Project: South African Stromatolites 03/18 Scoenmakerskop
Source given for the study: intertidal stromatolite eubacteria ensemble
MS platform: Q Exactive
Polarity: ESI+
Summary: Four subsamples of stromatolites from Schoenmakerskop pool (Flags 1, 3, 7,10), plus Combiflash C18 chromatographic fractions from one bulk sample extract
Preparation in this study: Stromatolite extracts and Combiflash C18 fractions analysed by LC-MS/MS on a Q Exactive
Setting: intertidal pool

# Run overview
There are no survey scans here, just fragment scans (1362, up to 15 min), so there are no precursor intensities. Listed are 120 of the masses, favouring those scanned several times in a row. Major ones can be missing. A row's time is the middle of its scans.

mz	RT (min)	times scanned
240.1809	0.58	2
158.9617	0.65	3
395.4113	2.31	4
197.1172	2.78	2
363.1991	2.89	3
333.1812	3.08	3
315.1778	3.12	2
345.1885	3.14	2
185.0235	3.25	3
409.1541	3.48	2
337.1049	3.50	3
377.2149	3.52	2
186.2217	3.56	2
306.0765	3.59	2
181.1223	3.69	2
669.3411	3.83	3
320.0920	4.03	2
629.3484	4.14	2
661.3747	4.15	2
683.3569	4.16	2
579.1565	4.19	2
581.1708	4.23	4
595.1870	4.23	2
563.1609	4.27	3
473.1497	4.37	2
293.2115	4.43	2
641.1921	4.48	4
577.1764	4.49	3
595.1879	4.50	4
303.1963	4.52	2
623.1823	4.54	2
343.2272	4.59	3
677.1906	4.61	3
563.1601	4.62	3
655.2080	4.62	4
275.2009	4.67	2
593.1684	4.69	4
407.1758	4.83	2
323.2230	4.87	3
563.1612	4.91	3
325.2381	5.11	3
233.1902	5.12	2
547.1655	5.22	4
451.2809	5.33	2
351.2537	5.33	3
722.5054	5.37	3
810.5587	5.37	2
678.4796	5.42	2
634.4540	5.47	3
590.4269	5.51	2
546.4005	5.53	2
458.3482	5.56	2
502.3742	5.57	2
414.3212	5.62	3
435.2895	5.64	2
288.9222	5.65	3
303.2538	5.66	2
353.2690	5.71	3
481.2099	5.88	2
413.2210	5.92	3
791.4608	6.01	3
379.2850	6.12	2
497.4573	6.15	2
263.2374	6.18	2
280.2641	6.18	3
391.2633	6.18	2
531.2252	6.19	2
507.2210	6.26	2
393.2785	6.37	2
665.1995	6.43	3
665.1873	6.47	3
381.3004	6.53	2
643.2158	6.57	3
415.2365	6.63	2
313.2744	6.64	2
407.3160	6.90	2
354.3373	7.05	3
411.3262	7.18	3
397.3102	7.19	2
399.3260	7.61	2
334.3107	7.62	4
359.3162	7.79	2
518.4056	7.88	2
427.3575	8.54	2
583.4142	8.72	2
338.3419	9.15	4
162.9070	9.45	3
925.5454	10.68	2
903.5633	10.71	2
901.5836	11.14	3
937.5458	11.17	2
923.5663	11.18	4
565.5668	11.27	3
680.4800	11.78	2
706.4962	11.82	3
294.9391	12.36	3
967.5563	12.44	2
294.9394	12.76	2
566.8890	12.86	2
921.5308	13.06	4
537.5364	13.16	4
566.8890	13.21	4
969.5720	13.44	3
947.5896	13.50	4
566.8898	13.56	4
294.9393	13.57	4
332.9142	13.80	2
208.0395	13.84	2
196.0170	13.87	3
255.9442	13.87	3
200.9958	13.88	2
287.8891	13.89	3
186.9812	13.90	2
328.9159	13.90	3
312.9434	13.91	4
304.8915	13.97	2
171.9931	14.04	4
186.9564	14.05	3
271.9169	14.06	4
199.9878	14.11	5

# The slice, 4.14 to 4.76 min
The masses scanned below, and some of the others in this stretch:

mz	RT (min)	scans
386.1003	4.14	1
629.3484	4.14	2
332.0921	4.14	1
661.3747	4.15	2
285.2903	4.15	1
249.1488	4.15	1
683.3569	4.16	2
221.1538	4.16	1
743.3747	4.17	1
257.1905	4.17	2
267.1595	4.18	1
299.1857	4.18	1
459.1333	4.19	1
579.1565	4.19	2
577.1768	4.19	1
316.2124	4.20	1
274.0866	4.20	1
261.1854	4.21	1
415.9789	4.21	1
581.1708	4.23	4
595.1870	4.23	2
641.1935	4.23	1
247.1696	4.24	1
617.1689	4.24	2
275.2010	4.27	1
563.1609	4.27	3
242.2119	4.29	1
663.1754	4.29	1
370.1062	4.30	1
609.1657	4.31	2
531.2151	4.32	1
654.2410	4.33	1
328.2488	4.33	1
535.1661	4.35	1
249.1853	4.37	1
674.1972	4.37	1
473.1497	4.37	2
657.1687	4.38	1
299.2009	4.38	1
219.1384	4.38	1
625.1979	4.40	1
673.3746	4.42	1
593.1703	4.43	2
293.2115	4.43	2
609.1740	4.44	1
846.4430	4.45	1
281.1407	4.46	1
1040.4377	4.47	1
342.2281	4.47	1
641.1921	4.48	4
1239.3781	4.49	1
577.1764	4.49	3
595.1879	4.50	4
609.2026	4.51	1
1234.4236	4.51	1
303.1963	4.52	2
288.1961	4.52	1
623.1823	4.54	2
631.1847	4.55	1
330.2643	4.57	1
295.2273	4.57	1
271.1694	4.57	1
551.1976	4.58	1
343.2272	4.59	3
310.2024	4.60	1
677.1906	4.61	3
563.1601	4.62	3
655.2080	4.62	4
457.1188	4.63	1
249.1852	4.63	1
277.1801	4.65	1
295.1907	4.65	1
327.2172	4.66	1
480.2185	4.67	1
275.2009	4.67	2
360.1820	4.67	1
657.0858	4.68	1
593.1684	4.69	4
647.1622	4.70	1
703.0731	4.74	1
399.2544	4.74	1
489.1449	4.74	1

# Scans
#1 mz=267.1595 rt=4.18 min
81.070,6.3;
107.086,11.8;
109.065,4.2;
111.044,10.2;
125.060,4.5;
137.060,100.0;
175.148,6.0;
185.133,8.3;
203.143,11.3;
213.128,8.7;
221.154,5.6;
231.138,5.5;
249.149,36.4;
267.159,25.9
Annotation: Composition C15H23O4+; not identified further.

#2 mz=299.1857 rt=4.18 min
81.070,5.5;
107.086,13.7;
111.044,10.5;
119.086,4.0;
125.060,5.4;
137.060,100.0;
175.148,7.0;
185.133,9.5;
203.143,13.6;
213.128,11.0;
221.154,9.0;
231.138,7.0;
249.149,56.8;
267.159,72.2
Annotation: Ion C16H27O5+, likely [M+H]+ of C16H26O5; structure open.
Possible structures for C16H26O5 [M+H]+ (probability): 9-(2-methoxy-3,4-dimethyl-5-oxofuran-2-yl)nonanoic acid, COC1(CCCCCCCCC(=O)O)OC(=O)C(C)=C1C (in silico) (13%); not listed (87%)

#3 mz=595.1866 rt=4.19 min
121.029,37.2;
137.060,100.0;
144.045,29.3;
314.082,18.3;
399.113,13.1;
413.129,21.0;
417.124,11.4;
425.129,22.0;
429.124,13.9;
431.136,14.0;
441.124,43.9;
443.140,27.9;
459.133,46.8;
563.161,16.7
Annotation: Assigned product ions: 459.133 C29H19N2O4+, 137.060 C8H9O2+. Ion C37H27N2O6+, likely [M+H]+ of C37H26N2O6; structure open. Likely class: Indoles and derivatives.

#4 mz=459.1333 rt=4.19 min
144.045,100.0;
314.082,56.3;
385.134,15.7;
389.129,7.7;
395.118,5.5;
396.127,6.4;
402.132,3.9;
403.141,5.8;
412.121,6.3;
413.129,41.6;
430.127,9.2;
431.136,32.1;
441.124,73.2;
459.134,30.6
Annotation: The ion is best explained as C22H16FN8O3+.

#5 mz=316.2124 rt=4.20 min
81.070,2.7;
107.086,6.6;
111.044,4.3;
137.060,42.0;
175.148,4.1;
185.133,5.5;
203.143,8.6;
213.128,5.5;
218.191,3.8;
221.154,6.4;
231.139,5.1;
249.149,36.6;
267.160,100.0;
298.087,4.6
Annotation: Appears at about the same time as scan 2, and together they fit one molecule, C16H26O5, as [M+H]+ there and [M+NH4]+ here. So this ion is probably C16H30NO5+.
Possible structures for C16H26O5 [M+NH4]+ (probability): 9-(2-methoxy-3,4-dimethyl-5-oxofuran-2-yl)nonanoic acid, COC1(CCCCCCCCC(=O)O)OC(=O)C(C)=C1C (in silico) (10%); not listed (90%)

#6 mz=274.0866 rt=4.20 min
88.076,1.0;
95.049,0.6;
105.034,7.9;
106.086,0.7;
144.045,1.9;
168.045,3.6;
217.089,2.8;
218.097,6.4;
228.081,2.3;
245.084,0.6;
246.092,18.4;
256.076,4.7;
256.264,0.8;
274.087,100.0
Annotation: Composition C18H12NO2+; not identified further.

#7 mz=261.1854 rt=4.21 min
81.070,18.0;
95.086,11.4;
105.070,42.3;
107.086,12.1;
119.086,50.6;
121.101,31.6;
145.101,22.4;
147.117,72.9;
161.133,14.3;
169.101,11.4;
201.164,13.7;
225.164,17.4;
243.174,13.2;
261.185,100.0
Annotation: Composition C17H25O2+; not identified further.

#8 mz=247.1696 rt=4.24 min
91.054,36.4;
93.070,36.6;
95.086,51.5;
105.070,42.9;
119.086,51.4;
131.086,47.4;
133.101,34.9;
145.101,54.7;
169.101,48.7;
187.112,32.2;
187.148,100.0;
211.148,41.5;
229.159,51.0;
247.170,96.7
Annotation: Fragments: 229.159 C16H21O+, 187.148 C14H19+, 169.101 C13H13+, 145.101 C11H13+, 119.086 C9H11+, 95.086 C7H11+. Composition C16H23O2+; not identified further.

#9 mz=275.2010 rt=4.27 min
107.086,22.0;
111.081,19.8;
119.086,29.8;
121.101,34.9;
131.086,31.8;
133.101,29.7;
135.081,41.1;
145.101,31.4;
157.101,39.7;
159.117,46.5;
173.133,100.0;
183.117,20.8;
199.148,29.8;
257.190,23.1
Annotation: Composition C18H27O2+; not identified further. Likely class: Prenol lipids.

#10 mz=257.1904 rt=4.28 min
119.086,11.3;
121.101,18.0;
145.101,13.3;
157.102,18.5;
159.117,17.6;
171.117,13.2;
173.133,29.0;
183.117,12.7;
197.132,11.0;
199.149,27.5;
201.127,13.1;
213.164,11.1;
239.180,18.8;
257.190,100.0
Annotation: Fragments: 199.149 C15H19+, 173.133 C13H17+. Composition C18H25O+; not identified further. Likely class: Prenol lipids.

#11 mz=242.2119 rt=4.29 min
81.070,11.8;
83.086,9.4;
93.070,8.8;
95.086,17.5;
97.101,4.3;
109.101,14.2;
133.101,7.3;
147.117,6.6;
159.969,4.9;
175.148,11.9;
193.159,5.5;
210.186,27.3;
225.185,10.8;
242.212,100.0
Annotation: Composition C14H28NO2+; not identified further.

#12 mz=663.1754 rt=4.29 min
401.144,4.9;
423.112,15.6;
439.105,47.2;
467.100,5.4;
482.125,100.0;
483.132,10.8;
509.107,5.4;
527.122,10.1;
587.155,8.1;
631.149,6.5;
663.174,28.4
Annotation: Best ion formula, uncertain: C38H28N2NaO8+. Another ion of the same compound would help confirm this.

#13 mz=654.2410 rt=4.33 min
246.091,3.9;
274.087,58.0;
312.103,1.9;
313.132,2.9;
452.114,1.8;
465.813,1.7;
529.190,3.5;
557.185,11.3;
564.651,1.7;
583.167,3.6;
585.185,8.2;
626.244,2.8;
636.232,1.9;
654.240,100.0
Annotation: Candidate ion formulas, none certain: C30H40NO15+ 0.83; C25H45NNaO15S+ 0.08.

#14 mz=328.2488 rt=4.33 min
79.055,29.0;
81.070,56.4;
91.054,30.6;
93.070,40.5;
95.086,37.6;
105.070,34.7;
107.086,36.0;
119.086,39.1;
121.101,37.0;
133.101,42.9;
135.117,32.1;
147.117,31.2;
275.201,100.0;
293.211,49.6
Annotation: Composition C18H34NO4+; not identified further.

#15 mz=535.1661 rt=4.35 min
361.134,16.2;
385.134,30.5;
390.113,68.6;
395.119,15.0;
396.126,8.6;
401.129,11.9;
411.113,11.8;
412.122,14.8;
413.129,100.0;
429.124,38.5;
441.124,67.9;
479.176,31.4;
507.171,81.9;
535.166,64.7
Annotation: Ion C35H23N2O4+, likely [M+H]+ of C35H22N2O4; structure open.
Possible structures for C35H22N2O4 [M+H]+ (probability): O=C1C(=Cc2ccc(O)cc2)c2[nH]c3ccccc3c2C1=C1C(=O)C(c2ccc(O)cc2)c2[nH]c3ccccc3c21 (in silico) (14%); not listed (86%)

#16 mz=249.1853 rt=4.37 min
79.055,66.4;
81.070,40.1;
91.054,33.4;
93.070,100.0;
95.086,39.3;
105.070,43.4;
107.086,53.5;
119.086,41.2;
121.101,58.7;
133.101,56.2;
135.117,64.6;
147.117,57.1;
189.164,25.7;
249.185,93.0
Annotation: Composition C16H25O2+; not identified further.

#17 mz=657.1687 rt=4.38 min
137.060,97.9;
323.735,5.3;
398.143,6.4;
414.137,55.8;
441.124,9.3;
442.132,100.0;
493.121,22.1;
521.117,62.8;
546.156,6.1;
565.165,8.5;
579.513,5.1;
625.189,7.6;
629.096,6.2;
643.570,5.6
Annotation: Unassigned.

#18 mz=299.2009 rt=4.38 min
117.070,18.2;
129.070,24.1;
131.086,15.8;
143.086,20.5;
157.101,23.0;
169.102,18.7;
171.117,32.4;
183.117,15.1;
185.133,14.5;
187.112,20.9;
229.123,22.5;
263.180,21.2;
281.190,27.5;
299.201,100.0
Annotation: Peaks explained: 281.190 C20H25O+, 171.117 C13H15+. Composition C20H27O2+; not identified further.

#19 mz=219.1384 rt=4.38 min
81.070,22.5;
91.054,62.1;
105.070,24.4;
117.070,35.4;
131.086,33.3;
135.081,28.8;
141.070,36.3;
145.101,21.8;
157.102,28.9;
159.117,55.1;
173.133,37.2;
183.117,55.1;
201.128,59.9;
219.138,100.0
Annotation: Fragment formulas: 201.128 C14H17O+, 183.117 C14H15+, 173.133 C13H17+, 159.117 C12H15+, 141.070 C11H9+, 91.054 C7H7+. Composition C14H19O2+; not identified further.

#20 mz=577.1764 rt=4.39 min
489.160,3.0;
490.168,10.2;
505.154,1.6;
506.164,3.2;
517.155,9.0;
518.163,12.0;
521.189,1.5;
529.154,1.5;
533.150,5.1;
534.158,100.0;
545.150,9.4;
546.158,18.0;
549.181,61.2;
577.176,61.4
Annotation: Composition C37H25N2O5+; not identified further. Another ion of the same compound would help confirm this.

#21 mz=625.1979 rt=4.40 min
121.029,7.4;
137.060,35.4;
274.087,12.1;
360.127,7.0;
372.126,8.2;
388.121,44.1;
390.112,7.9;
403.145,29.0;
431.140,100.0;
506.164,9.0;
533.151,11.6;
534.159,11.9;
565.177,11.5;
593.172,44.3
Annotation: Peaks explained: 593.172 C37H25N2O6+, 431.140 C28H19N2O3+, 403.145 C27H19N2O2+, 137.060 C8H9O2+. Ion C38H29N2O7+, likely [M+H]+ of C38H28N2O7; structure open.
Possible structures for C38H28N2O7 [M+H]+ (probability): COC(c1ccc(O)cc1)C1(OC)C(=O)C(=C2C(=O)C(=Cc3ccc(O)cc3O)c3[nH]c4ccccc4c32)c2c1[nH]c1ccccc21 (in silico) (11%); COC(c1ccc(O)cc1)C1(OC)C(=O)C(=C2C(=O)C(=Cc3ccc(O)c(O)c3)c3[nH]c4ccccc4c32)c2c1[nH]c1ccccc21 (in silico) (3%); not listed (86%)

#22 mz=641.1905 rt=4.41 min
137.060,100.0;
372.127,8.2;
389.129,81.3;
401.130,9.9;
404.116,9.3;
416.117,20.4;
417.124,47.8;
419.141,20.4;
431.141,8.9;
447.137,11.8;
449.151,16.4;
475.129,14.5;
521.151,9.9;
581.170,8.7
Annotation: Fragment formulas: 389.129 C26H17N2O2+, 137.060 C8H9O2+. Best ion formula, uncertain: C38H29N2O8+.

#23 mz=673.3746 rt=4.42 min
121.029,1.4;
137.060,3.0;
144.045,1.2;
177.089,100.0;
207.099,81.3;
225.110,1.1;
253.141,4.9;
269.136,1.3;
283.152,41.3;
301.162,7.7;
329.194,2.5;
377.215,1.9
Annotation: No annotation.

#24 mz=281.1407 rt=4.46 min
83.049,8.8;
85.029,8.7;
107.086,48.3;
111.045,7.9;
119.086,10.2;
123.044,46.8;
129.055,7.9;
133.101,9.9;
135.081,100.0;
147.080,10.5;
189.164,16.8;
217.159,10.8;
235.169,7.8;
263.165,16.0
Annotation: By mass alone: 135.081 C9H11O+, 133.101 C10H13+, 119.086 C9H11+, 107.086 C8H11+, 83.049 C5H7O+.

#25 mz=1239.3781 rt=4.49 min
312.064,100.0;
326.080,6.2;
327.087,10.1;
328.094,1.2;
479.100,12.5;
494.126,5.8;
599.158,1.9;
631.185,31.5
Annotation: Ion C76H56N4NaO12+, likely [2M+Na]+ of C38H28N2O6; structure open. Another ion of the same compound would help confirm this.

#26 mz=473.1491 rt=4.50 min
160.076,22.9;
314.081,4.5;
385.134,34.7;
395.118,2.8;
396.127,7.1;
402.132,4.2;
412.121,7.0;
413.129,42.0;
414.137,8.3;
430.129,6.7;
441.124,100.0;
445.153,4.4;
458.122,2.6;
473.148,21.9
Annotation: Candidate ion formulas, none certain: C22H25N4O6S+ 0.12. Mass differences fit CH4O to 441.124, C2H4O2 to 413.129.

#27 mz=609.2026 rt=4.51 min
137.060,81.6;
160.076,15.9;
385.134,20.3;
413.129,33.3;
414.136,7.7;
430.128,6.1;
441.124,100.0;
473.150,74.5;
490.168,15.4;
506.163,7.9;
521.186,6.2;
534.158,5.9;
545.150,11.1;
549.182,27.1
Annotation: Elutes with scan 25, and together they fit one molecule, C38H28N2O6, as [2M+Na]+ there and [M+H]+ here. [M+H]+ of C38H28N2O6; a weak lead is COC(c1ccc(O)cc1)C1(OC)C(=O)C(=C2C(=O)C(=Cc3ccc(O)cc3)c3[nH]c4ccccc4c32)c2c1[nH]c1ccccc21 or something close to it.
Possible structures for C38H28N2O6 [M+H]+ (probability): COC(c1ccc(O)cc1)C1(OC)C(=O)C(=C2C(=O)C(=Cc3ccc(O)cc3)c3[nH]c4ccccc4c32)c2c1[nH]c1ccccc21 (41%); not listed (59%)

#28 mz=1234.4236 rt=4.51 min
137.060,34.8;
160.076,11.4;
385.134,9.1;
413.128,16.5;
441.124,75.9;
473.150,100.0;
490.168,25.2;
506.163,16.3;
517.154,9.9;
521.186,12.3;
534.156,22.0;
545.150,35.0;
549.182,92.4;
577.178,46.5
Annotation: Elutes with scan 27, and together they fit one molecule, C38H28N2O6, as [M+H]+ there and [2M+NH4]+ here. That would make the ion C76H60N5O12+.

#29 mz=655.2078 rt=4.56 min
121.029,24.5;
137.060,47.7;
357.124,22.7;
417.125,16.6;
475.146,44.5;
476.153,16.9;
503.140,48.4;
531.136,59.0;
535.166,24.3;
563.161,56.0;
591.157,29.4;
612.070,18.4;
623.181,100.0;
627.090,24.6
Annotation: Peaks explained: 623.181 C38H27N2O7+, 563.161 C36H23N2O5+, 503.140 C34H19N2O3+. Ion C39H31N2O8+, likely [M+H]+ of C39H30N2O8; structure open.

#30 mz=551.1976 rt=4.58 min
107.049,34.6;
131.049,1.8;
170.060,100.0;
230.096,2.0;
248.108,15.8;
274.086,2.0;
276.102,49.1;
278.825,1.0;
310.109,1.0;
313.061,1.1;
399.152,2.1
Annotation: Candidate ion formulas, none certain: C36H27N2O4+ 0.33. By mass alone: 107.049 C7H7O+.

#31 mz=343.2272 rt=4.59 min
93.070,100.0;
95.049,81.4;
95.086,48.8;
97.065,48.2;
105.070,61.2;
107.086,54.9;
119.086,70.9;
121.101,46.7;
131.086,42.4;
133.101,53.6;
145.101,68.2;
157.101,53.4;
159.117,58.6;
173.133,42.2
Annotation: Composition C22H31O3+; not identified further.

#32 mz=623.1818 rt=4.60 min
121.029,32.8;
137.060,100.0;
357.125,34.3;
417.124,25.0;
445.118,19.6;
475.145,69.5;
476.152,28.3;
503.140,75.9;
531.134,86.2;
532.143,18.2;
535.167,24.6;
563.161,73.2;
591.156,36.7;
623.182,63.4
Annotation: Best ion formula, uncertain: C38H27N2O7+.

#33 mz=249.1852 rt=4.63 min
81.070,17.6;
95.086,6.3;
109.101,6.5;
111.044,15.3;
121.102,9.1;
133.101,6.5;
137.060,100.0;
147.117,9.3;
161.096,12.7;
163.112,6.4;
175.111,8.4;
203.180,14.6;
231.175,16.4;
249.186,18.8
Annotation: Composition C16H25O2+; not identified further.

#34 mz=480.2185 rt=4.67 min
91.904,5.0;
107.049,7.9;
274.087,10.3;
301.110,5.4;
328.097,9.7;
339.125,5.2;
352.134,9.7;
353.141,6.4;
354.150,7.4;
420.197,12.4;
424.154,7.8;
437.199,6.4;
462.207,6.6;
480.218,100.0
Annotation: Candidate ion formulas, none certain: C31H30NO4+ 0.88. Mass differences fit H2O to 462.207, C2H4O2 to 420.197. By mass alone: 107.049 C7H7O+.

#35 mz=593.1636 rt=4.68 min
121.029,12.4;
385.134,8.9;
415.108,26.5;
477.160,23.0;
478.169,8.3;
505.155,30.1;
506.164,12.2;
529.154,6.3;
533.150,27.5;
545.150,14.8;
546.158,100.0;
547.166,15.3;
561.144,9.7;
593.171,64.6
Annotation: Candidate ion formulas, none certain: C24H34O15P+ 0.21.

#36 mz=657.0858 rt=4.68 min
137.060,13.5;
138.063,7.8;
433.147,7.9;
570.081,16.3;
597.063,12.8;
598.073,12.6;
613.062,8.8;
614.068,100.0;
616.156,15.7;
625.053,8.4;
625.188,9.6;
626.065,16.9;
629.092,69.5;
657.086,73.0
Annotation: Mass differences fit CO to 629.092, C2H4O2 to 597.063. By mass alone: 137.060 C8H9O2+.

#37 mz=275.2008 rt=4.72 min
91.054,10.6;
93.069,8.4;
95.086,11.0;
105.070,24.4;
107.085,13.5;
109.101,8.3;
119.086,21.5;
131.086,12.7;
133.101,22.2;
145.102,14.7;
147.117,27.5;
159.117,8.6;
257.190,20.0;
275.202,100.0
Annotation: Composition C18H27O2+; not identified further. Likely class: Fatty Acyls.

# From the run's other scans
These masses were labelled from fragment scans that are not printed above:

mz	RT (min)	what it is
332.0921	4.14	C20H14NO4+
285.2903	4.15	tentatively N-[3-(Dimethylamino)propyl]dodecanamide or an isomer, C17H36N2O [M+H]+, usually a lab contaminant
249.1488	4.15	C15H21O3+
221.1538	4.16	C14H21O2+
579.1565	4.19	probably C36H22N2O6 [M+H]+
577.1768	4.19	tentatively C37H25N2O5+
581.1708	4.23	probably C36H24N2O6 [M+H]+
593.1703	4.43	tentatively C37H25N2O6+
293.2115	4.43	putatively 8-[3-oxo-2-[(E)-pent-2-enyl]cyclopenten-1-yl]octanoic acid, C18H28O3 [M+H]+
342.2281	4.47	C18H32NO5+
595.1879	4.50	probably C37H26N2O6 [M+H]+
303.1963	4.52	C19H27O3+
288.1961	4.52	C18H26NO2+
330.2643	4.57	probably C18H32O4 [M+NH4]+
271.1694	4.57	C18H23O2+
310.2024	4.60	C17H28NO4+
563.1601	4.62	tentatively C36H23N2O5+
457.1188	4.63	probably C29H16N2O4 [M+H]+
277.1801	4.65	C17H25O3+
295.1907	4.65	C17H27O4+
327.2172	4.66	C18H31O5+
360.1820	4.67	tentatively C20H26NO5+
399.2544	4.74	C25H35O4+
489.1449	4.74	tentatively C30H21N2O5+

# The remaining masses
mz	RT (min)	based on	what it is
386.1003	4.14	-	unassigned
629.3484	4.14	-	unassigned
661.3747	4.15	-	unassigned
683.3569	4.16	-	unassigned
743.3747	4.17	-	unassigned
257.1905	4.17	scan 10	C18H25O+
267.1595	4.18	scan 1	C15H23O4+
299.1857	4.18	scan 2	probably C16H26O5 [M+H]+
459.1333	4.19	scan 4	C22H16FN8O3+
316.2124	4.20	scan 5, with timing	probably [M+NH4]+ of the molecule that gives 299.1857 (C16H26O5)
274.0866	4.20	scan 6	C18H12NO2+
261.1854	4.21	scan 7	C17H25O2+
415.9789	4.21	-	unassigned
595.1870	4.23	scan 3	probably C37H26N2O6 [M+H]+
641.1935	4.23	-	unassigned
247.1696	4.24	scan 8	C16H23O2+
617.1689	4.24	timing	probably [M+Na]+ of the molecule that gives 595.1870 (C37H26N2O6)
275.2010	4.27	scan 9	C18H27O2+
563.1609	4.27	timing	probably [M+H-H2O]+ of the molecule that gives 581.1708 (C36H24N2O6)
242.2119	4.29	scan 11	C14H28NO2+
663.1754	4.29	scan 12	tentatively C38H28N2NaO8+
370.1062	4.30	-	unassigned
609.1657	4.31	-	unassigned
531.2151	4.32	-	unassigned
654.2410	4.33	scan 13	unassigned
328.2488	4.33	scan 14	C18H34NO4+
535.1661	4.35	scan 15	probably C35H22N2O4 [M+H]+
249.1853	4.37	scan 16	C16H25O2+
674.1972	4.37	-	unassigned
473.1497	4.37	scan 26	unassigned
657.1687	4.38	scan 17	unassigned
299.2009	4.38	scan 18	C20H27O2+
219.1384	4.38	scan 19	C14H19O2+
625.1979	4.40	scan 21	probably C38H28N2O7 [M+H]+
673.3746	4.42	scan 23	unassigned
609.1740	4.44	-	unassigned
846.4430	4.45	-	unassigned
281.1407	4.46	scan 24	unassigned
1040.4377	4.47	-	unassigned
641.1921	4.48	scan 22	tentatively C38H29N2O8+
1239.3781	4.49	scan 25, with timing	probably [2M+Na]+ of the molecule that gives 609.2026 (C38H28N2O6)
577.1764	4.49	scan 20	probably C37H25N2O5+
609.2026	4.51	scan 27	tentatively COC(c1ccc(O)cc1)C1(OC)C(=O)C(=C2C(=O)C(=Cc3ccc(O)cc3)c3[nH]c4ccccc4c32)c2c1[nH]c1ccccc21 or an isomer, C38H28N2O6 [M+H]+
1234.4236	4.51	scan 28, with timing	probably [2M+NH4]+ of the molecule that gives 609.2026 (C38H28N2O6)
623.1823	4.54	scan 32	tentatively C38H27N2O7+
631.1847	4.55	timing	probably [M+Na]+ of the molecule that gives 609.2026 (C38H28N2O6)
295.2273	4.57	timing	probably [M+H-H2O]+ of the molecule that gives 330.2643 (C18H32O4)
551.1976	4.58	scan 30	unassigned
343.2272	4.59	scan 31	C22H31O3+
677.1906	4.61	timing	probably [M+Na]+ of the molecule that gives 655.2080 (C39H30N2O8)
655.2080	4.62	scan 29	probably C39H30N2O8 [M+H]+
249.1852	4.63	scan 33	C16H25O2+
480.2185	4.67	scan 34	unassigned
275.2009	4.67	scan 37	C18H27O2+
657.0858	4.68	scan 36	unassigned
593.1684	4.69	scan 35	unassigned
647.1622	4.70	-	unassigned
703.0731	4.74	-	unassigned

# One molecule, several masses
- At 4.18 min, 2 masses probably come from one molecule, C16H26O5: 299.1857 [M+H]+ and 316.2124 [M+NH4]+.
- At 4.23 min, 2 masses probably come from one molecule, C36H24N2O6: 581.1708 [M+H]+ and 563.1609 [M+H-H2O]+.
- At 4.23 min, 2 masses probably come from one molecule, C37H26N2O6: 595.1870 [M+H]+ and 617.1689 [M+Na]+.
- At 4.51 min, 4 masses probably come from one molecule, tentatively COC(c1ccc(O)cc1)C1(OC)C(=O)C(=C2C(=O)C(=Cc3ccc(O)cc3)c3[nH]c4ccccc4c32)c2c1[nH]c1ccccc21 or an isomer (C38H28N2O6): 609.2026 [M+H]+, 631.1847 [M+Na]+, 1239.3781 [2M+Na]+ and 1234.4236 [2M+NH4]+.
- At 4.57 min, 2 masses probably come from one molecule, C18H32O4: 330.2643 [M+NH4]+ and 295.2273 [M+H-H2O]+.
- At 4.62 min, 2 masses probably come from one molecule, C39H30N2O8: 655.2080 [M+H]+ and 677.1906 [M+Na]+.